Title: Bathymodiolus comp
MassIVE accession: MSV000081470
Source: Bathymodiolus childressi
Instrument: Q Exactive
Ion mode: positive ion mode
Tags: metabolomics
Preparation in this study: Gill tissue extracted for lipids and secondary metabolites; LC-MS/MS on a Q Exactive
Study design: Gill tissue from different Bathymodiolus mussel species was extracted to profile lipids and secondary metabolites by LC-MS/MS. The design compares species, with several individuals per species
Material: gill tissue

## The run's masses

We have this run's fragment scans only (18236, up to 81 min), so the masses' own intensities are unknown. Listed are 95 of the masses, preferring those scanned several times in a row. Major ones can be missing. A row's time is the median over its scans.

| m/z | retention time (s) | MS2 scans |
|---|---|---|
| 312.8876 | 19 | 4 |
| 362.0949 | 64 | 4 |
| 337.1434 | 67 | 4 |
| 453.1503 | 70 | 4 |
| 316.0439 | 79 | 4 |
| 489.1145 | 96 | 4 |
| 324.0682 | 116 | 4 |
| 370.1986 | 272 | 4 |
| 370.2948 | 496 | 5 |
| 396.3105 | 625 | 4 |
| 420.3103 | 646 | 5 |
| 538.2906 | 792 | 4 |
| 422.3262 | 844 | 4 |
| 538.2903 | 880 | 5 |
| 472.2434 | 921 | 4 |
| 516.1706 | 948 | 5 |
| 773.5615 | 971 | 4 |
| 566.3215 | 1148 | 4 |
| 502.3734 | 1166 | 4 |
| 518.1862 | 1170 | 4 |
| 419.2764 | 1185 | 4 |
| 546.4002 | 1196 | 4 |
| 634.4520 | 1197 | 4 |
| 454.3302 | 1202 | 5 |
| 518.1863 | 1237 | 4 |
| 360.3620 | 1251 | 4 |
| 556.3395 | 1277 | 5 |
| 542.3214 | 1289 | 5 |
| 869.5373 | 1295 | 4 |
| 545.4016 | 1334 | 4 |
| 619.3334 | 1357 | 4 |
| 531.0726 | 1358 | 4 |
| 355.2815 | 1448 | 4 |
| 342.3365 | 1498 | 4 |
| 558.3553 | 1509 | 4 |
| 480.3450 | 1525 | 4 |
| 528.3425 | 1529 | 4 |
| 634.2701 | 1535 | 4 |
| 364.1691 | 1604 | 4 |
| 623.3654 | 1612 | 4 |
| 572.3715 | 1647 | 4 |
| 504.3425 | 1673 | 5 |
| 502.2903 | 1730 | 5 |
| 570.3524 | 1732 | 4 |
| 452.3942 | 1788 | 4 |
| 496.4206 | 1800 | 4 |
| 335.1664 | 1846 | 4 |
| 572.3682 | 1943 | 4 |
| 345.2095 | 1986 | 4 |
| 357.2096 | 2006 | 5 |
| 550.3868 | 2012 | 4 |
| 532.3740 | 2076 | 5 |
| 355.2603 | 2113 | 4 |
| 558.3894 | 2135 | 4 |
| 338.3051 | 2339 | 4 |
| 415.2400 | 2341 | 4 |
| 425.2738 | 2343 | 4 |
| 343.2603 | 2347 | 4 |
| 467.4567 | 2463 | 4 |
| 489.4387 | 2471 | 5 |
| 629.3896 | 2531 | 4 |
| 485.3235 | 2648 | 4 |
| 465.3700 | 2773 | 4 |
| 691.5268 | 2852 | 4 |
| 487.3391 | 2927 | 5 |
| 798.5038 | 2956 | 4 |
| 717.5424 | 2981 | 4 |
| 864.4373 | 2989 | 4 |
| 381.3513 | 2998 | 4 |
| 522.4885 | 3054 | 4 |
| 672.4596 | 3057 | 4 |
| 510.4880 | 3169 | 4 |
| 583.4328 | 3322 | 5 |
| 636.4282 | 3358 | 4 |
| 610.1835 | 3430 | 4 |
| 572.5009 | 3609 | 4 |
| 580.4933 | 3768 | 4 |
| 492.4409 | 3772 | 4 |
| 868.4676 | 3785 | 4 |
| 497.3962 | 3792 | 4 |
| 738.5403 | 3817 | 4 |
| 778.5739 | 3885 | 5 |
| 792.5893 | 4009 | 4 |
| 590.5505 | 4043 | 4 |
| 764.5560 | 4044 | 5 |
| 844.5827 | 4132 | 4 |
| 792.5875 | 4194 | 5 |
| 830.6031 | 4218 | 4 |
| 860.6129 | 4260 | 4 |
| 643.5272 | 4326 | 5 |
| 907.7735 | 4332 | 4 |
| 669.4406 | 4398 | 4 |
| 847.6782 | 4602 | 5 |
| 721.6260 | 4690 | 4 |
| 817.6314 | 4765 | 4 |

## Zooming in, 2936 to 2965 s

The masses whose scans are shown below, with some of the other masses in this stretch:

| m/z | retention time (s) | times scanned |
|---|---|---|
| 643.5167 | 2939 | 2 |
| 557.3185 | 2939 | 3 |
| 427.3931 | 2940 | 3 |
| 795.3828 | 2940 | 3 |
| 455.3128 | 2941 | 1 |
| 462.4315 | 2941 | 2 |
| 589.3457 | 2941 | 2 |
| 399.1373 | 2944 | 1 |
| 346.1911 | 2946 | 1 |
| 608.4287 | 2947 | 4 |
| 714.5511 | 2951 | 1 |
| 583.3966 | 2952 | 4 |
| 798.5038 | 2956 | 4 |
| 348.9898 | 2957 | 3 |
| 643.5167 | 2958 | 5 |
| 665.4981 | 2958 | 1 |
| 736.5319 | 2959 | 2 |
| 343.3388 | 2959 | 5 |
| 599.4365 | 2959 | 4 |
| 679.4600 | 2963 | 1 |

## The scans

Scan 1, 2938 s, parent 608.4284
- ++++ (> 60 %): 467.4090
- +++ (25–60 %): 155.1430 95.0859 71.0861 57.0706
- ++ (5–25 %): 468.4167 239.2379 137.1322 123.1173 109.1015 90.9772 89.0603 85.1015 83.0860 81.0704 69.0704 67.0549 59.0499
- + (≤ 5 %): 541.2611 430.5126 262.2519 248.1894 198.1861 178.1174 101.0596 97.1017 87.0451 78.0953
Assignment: Level 3: PE 26:0 | C31H62NO8P | [M+H]+. Only the total of carbons and double bonds is known.
Peak assignments:
- 57.0706: C4H9+
- 59.0499: C3H7O+
- 67.0549: C5H7+
- 69.0704: C5H9+
- 71.0861: C5H11+
- 81.0704: C6H9+
- 83.0860: C6H11+
- 85.1015: C6H13+
- 87.0451: C4H7O2+
- 95.0859: C7H11+
- 97.1017: C7H13+
- 109.1015: C8H13+
- 123.1173: C9H15+
- 137.1322: C10H17+
- 155.1430: C10H19O+
- 198.1861: C12H24NO+
- 239.2379: C16H31O+

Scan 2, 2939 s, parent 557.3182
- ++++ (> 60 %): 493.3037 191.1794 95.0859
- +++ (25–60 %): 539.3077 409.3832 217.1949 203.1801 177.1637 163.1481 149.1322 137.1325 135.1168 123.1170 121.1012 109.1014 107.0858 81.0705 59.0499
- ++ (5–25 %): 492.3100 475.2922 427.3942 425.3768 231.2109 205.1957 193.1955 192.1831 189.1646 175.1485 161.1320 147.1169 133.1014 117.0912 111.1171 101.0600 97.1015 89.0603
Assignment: Precursor loses CH2O2 + H2O to 493.3037. Low-mass fragments fit 163.1481 C12H19+, 147.1169 C11H15+, 137.1325 C10H17+, 135.1168 C10H15+, 133.1014 C10H13+, 123.1170 C9H15+, 121.1012 C9H13+, 117.0912 C6H13O2+, 111.1171 C8H15+, 109.1014 C8H13+, 107.0858 C8H11+, 101.0600 C5H9O2+, 97.1015 C7H13+, 95.0859 C7H11+, 89.0603 C4H9O2+, 81.0705 C6H9+.

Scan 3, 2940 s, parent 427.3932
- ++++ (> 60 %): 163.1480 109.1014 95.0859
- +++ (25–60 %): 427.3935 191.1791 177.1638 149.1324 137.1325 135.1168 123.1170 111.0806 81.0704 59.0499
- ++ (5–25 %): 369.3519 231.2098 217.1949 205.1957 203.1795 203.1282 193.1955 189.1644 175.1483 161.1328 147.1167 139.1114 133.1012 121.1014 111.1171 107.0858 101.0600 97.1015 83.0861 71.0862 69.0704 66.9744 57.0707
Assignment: Likely formula C30H50O ([M+H]+, ion C30H51O+). Class: Prenol lipids.
Candidates for C30H50O [M+H]+, with the chance of each:
- Friedelin, CC1C(=O)CCC2C1(C)CCC1C2(C)CCC2(C)C3CC(C)(C)CCC3(C)CCC12C, p=0.48
- Germanicol, CC1(C)C=C2C3CCC4C5(C)CCC(O)C(C)(C)C5CCC4(C)C3(C)CCC2(C)CC1, p=0.08
- CC1C(=O)CCC2C1(C)CCC1(C)C3(C)CCC4(C)CCC(C)(C)CC4C3CCC21C, p=0.05
- CC1CC(C)(C)CC2C1CCC1(C)C3CCC4(C)C(C)C(=O)CCC4C3(C)CCC21C, p=0.03
- not listed, p=0.36
Peak assignments:
- 57.0707: C4H9+
- 59.0499: C3H7O+
- 69.0704: C5H9+
- 71.0862: C5H11+
- 81.0704: C6H9+
- 83.0861: C6H11+
- 95.0859: C7H11+
- 97.1015: C7H13+
- 107.0858: C8H11+
- 109.1014: C8H13+
- 111.0806: C7H11O+
- 111.1171: C8H15+
- 121.1014: C9H13+
- 123.1170: C9H15+
- 133.1012: C10H13+
- 135.1168: C10H15+
- 137.1325: C10H17+
- 139.1114: C9H15O+
- 147.1167: C11H15+
- 149.1324: C11H17+
- 161.1328: C12H17+
- 163.1480: C12H19+
- 175.1483: C13H19+
- 177.1638: C13H21+
- 189.1644: C14H21+
- 191.1791: C14H23+
- 193.1955: C14H25+
- 203.1795: C15H23+
- 205.1957: C15H25+
- 217.1949: C16H25+
- 369.3519: C27H45+
- 427.3935: C30H51O+ (precursor)

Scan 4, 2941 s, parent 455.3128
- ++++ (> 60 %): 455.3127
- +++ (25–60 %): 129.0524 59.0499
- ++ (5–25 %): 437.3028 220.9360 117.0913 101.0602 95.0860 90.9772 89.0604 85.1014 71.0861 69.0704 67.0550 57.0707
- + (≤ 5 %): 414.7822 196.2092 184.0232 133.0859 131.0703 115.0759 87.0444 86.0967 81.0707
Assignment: Precursor loses H2O to 437.3028. Low-mass fragments fit 133.0859 C6H13O3+, 131.0703 C6H11O3+, 117.0913 C6H13O2+, 115.0759 C6H11O2+, 101.0602 C5H9O2+, 95.0860 C7H11+, 89.0604 C4H9O2+, 87.0444 C4H7O2+, 86.0967 C5H12N+, 85.1014 C6H13+, 71.0861 C5H11+, 69.0704 C5H9+, 67.0550 C5H7+.

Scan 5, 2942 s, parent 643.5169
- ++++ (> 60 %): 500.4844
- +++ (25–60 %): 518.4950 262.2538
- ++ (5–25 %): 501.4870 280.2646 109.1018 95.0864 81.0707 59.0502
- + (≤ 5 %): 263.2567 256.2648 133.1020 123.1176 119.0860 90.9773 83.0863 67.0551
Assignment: Tentatively CCCCCCCCCC=CCCC=CC(O)C(COP(=O)(O)CCN)NC(=O)CCCCCCCCCCCCCCC or a related isomer (C36H71N2O5P, [M+H]+). Class: Sphingolipids.
Candidates for C36H71N2O5P [M+H]+, with the chance of each:
- CCCCCCCCCC=CCCC=CC(O)C(COP(=O)(O)CCN)NC(=O)CCCCCCCCCCCCCCC, p=0.38
- not listed, p=0.62
Peak assignments:
- 59.0502: C3H7O+
- 81.0707: C6H9+
- 95.0864: C7H11+
- 109.1018: C8H13+
- 262.2538: C18H32N+
- 280.2646: C18H34NO+
- 500.4844: C34H62NO+
- 518.4950: C34H64NO2+

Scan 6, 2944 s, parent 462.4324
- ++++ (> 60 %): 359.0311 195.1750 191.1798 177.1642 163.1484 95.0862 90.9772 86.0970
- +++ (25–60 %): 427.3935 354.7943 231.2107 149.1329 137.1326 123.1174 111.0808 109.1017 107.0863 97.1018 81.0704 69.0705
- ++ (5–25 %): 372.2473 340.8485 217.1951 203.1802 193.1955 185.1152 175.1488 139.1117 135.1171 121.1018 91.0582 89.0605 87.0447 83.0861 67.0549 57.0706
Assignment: Ion formula C30H56NO2+; adduct and structure open.
Peak assignments:
- 57.0706: C4H9+
- 67.0549: C5H7+
- 69.0705: C5H9+
- 81.0704: C6H9+
- 83.0861: C6H11+
- 87.0447: C4H7O2+
- 95.0862: C7H11+
- 97.1018: C7H13+
- 107.0863: C8H11+
- 109.1017: C8H13+
- 111.0808: C7H11O+
- 121.1018: C9H13+
- 123.1174: C9H15+
- 135.1171: C10H15+
- 137.1326: C10H17+
- 139.1117: C9H15O+
- 149.1329: C11H17+
- 163.1484: C12H19+
- 175.1488: C13H19+
- 177.1642: C13H21+
- 191.1798: C14H23+
- 193.1955: C14H25+
- 195.1750: C13H23O+
- 203.1802: C15H23+
- 217.1951: C16H25+
- 231.2107: C17H27+
- 427.3935: C30H51O+

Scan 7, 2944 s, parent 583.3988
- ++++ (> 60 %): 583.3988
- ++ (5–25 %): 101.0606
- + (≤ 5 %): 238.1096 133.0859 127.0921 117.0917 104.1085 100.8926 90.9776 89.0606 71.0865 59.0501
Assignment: Low-mass fragments fit 133.0859 C6H13O3+, 117.0917 C6H13O2+.

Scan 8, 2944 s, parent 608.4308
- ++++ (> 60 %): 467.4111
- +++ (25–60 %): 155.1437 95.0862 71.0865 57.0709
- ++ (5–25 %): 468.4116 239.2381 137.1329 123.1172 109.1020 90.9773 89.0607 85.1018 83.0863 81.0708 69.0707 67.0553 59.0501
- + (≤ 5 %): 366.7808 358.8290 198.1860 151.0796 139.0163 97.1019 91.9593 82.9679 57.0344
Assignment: phosphatidylethanolamine; PE 26:0; C31H62NO8P; [M+H]+.
Peak assignments:
- 57.0709: C4H9+
- 59.0501: C3H7O+
- 67.0553: C5H7+
- 69.0707: C5H9+
- 71.0865: C5H11+
- 81.0708: C6H9+
- 83.0863: C6H11+
- 85.1018: C6H13+
- 95.0862: C7H11+
- 109.1020: C8H13+
- 123.1172: C9H15+
- 137.1329: C10H17+
- 155.1437: C10H19O+
- 198.1860: C12H24NO+
- 239.2381: C16H31O+
- 467.4111: C29H55O4+

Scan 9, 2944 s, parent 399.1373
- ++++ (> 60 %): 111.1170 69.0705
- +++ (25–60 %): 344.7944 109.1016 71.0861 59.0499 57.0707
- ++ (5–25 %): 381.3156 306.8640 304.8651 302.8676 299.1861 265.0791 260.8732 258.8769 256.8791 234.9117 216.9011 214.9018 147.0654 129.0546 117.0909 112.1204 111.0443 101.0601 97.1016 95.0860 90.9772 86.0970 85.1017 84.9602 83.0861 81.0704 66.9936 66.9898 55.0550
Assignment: Low-mass fragments fit 147.0654 C6H11O4+, 129.0546 C6H9O3+, 117.0909 C6H13O2+, 111.1170 C8H15+, 111.0443 C6H7O2+, 109.1016 C8H13+, 101.0601 C5H9O2+, 97.1016 C7H13+, 95.0860 C7H11+, 86.0970 C5H12N+, 85.1017 C6H13+, 83.0861 C6H11+, 81.0704 C6H9+, 71.0861 C5H11+, 69.0705 C5H9+.

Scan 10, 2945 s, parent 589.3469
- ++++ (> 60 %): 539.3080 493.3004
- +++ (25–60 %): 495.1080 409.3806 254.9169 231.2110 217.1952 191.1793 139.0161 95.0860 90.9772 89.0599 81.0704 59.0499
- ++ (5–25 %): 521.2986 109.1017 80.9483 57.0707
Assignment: Low-mass fragments fit 109.1017 C8H13+, 95.0860 C7H11+, 89.0599 C4H9O2+, 81.0704 C6H9+.

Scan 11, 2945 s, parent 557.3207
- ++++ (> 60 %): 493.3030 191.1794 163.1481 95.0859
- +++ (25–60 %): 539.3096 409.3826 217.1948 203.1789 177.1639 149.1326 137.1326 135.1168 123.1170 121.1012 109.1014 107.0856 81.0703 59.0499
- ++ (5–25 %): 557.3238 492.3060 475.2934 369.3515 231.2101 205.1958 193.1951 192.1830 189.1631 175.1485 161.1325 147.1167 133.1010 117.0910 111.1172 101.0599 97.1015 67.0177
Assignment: Low-mass fragments fit 163.1481 C12H19+, 161.1325 C12H17+, 149.1326 C11H17+, 147.1167 C11H15+, 137.1326 C10H17+, 135.1168 C10H15+, 123.1170 C9H15+, 121.1012 C9H13+, 117.0910 C6H13O2+, 111.1172 C8H15+, 109.1014 C8H13+, 107.0856 C8H11+, 101.0599 C5H9O2+, 97.1015 C7H13+, 95.0859 C7H11+, 81.0703 C6H9+, 67.0177 C4H3O+.

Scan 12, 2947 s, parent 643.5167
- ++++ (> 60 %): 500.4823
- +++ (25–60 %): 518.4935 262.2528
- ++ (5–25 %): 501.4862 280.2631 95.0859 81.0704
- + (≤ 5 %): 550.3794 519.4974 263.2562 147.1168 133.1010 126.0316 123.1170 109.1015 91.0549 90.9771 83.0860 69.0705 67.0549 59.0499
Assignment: Ion formula C36H72N2O5P+; adduct and structure open.

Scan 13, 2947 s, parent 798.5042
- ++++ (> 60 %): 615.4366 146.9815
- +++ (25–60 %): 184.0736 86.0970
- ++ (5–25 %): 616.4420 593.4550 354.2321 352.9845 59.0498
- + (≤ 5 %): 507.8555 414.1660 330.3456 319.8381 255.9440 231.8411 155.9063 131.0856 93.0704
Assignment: Likely formula C44H74NO8P ([M+Na]+, ion C44H74NNaO8P+). Class: Glycerophospholipids.
Peak assignments:
- 59.0498: C3H7O+
- 86.0970: C5H12N+
- 131.0856: C10H11+
- 146.9815: C2H5NaO4P+
- 414.1660: C17H30NNaO7P+
- 615.4366: C32H65NaO7P+

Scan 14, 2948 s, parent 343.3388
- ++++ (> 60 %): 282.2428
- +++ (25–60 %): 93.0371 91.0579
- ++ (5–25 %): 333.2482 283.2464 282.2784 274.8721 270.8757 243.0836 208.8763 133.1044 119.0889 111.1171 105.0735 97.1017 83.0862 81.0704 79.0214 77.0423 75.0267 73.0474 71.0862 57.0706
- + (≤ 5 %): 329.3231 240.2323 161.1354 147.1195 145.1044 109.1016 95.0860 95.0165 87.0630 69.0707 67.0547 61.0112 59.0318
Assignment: Low-mass fragments fit 111.1171 C8H15+, 97.1017 C7H13+, 83.0862 C6H11+, 81.0704 C6H9+, 71.0862 C5H11+, 57.0706 C4H9+.

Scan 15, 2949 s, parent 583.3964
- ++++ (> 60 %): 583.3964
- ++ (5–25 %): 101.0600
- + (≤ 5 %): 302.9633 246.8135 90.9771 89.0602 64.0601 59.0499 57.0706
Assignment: Low-mass fragments fit 101.0600 C5H9O2+, 89.0602 C4H9O2+. Candidate ion formulas, none certain: C29H60O9P+ 0.40.

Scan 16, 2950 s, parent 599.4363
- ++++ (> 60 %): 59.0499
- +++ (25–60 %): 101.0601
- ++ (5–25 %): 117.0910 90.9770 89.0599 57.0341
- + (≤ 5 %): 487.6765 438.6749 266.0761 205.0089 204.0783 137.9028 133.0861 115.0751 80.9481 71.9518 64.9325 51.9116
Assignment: Tentatively CC(O)COC(C)COC(C)COC(C)COC(C)COCC(C)OCC(C)OCC(C)OCC(C)OCC(C)O or a related isomer (C30H62O11, [M+H]+). Class: Organooxygen compounds.
Peak assignments:
- 57.0341: C3H5O+
- 59.0499: C3H7O+
- 89.0599: C4H9O2+
- 101.0601: C5H9O2+
- 115.0751: C6H11O2+
- 117.0910: C6H13O2+
- 133.0861: C6H13O3+

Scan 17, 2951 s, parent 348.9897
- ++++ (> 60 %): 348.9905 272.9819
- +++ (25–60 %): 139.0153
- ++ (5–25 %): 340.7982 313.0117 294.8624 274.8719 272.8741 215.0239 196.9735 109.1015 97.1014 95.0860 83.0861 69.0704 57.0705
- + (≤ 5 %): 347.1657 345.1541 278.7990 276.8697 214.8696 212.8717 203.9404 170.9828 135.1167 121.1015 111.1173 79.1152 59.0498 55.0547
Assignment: [M+Na]+ of C9H18Cl3O4P; probably Tris(1-chloro-2-propyl)phosphate, CC(CCl)OP(=O)(OC(C)CCl)OC(C)CCl or a near isomer. Class: Organic phosphoric acids and derivatives.
Candidates for C9H18Cl3O4P [M+Na]+, with the chance of each:
- Tris(1-chloro-2-propyl)phosphate, CC(CCl)OP(=O)(OC(C)CCl)OC(C)CCl, p=0.29
- Tris(3-chloropropyl) phosphate, O=P(OCCCCl)(OCCCCl)OCCCCl, p=0.05
- bis(1-chloropropan-2-yl) 2-chloropropyl phosphate, CC(Cl)COP(=O)(OC(C)CCl)OC(C)CCl, p=0.04
- Tris(2-chloropropyl) phosphate, CC(Cl)COP(=O)(OCC(C)Cl)OCC(C)Cl, p=0.03
- not listed, p=0.59
Peak assignments:
- 57.0705: C4H9+
- 69.0704: C5H9+
- 83.0861: C6H11+
- 95.0860: C7H11+
- 97.1014: C7H13+
- 109.1015: C8H13+
- 272.9819: C6H13Cl2NaO4P+
- 348.9905: C9H18Cl3NaO4P+ (precursor)

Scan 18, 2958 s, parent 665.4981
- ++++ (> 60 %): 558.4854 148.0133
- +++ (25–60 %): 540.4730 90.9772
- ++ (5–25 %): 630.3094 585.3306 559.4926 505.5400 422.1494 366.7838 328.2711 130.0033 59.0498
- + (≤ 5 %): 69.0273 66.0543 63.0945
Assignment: Ion formula C36H71N2NaO5P+; adduct and structure open. This ion alone may not settle the call.

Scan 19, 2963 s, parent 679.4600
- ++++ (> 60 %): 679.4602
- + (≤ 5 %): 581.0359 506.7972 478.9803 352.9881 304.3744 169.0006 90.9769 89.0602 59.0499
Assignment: Ion formula C33H68NaO12+; adduct and structure open. This ion alone may not settle the call.

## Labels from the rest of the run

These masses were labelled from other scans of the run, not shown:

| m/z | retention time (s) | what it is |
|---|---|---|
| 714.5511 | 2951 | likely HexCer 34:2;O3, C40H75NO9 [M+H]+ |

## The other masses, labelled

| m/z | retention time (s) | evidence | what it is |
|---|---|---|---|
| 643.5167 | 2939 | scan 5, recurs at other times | tentatively CCCCCCCCCC=CCCC=CC(O)C(COP(=O)(O)CCN)NC(=O)CCCCCCCCCCCCCCC or an isomer, C36H71N2O5P [M+H]+ (perhaps background, or a peak's tail) |
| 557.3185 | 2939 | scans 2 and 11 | unassigned |
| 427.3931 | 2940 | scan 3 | probably C30H50O [M+H]+ |
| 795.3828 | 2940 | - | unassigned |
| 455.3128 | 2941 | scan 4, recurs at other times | unassigned (perhaps background, or a peak's tail) |
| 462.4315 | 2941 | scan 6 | C30H56NO2+ |
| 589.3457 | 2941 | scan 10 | unassigned |
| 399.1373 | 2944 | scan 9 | unassigned |
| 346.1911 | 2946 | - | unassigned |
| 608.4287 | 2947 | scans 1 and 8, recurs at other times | PE 26:0, C31H62NO8P [M+H]+ (perhaps background, or a peak's tail) |
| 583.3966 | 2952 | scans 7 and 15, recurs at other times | unassigned (perhaps background, or a peak's tail) |
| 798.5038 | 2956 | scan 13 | probably C44H74NO8P [M+Na]+ |
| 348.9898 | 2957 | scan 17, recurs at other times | likely Tris(1-chloro-2-propyl)phosphate or an isomer, C9H18Cl3O4P [M+Na]+, usually a lab contaminant (perhaps background, or a peak's tail) |
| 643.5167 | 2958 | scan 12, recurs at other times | probably C36H72N2O5P+ (perhaps background, or a peak's tail) |
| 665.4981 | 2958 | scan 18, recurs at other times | probably C36H71N2NaO5P+ (perhaps background, or a peak's tail) |
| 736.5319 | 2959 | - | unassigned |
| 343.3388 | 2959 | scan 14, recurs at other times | unassigned (perhaps background, or a peak's tail) |
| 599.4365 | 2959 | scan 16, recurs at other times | tentatively CC(O)COC(C)COC(C)COC(C)COC(C)COCC(C)OCC(C)OCC(C)OCC(C)OCC(C)O or an isomer, C30H62O11 [M+H]+, usually a lab contaminant (perhaps background, or a peak's tail) |
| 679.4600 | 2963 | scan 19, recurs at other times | probably C33H68NaO12+ (perhaps background, or a peak's tail) |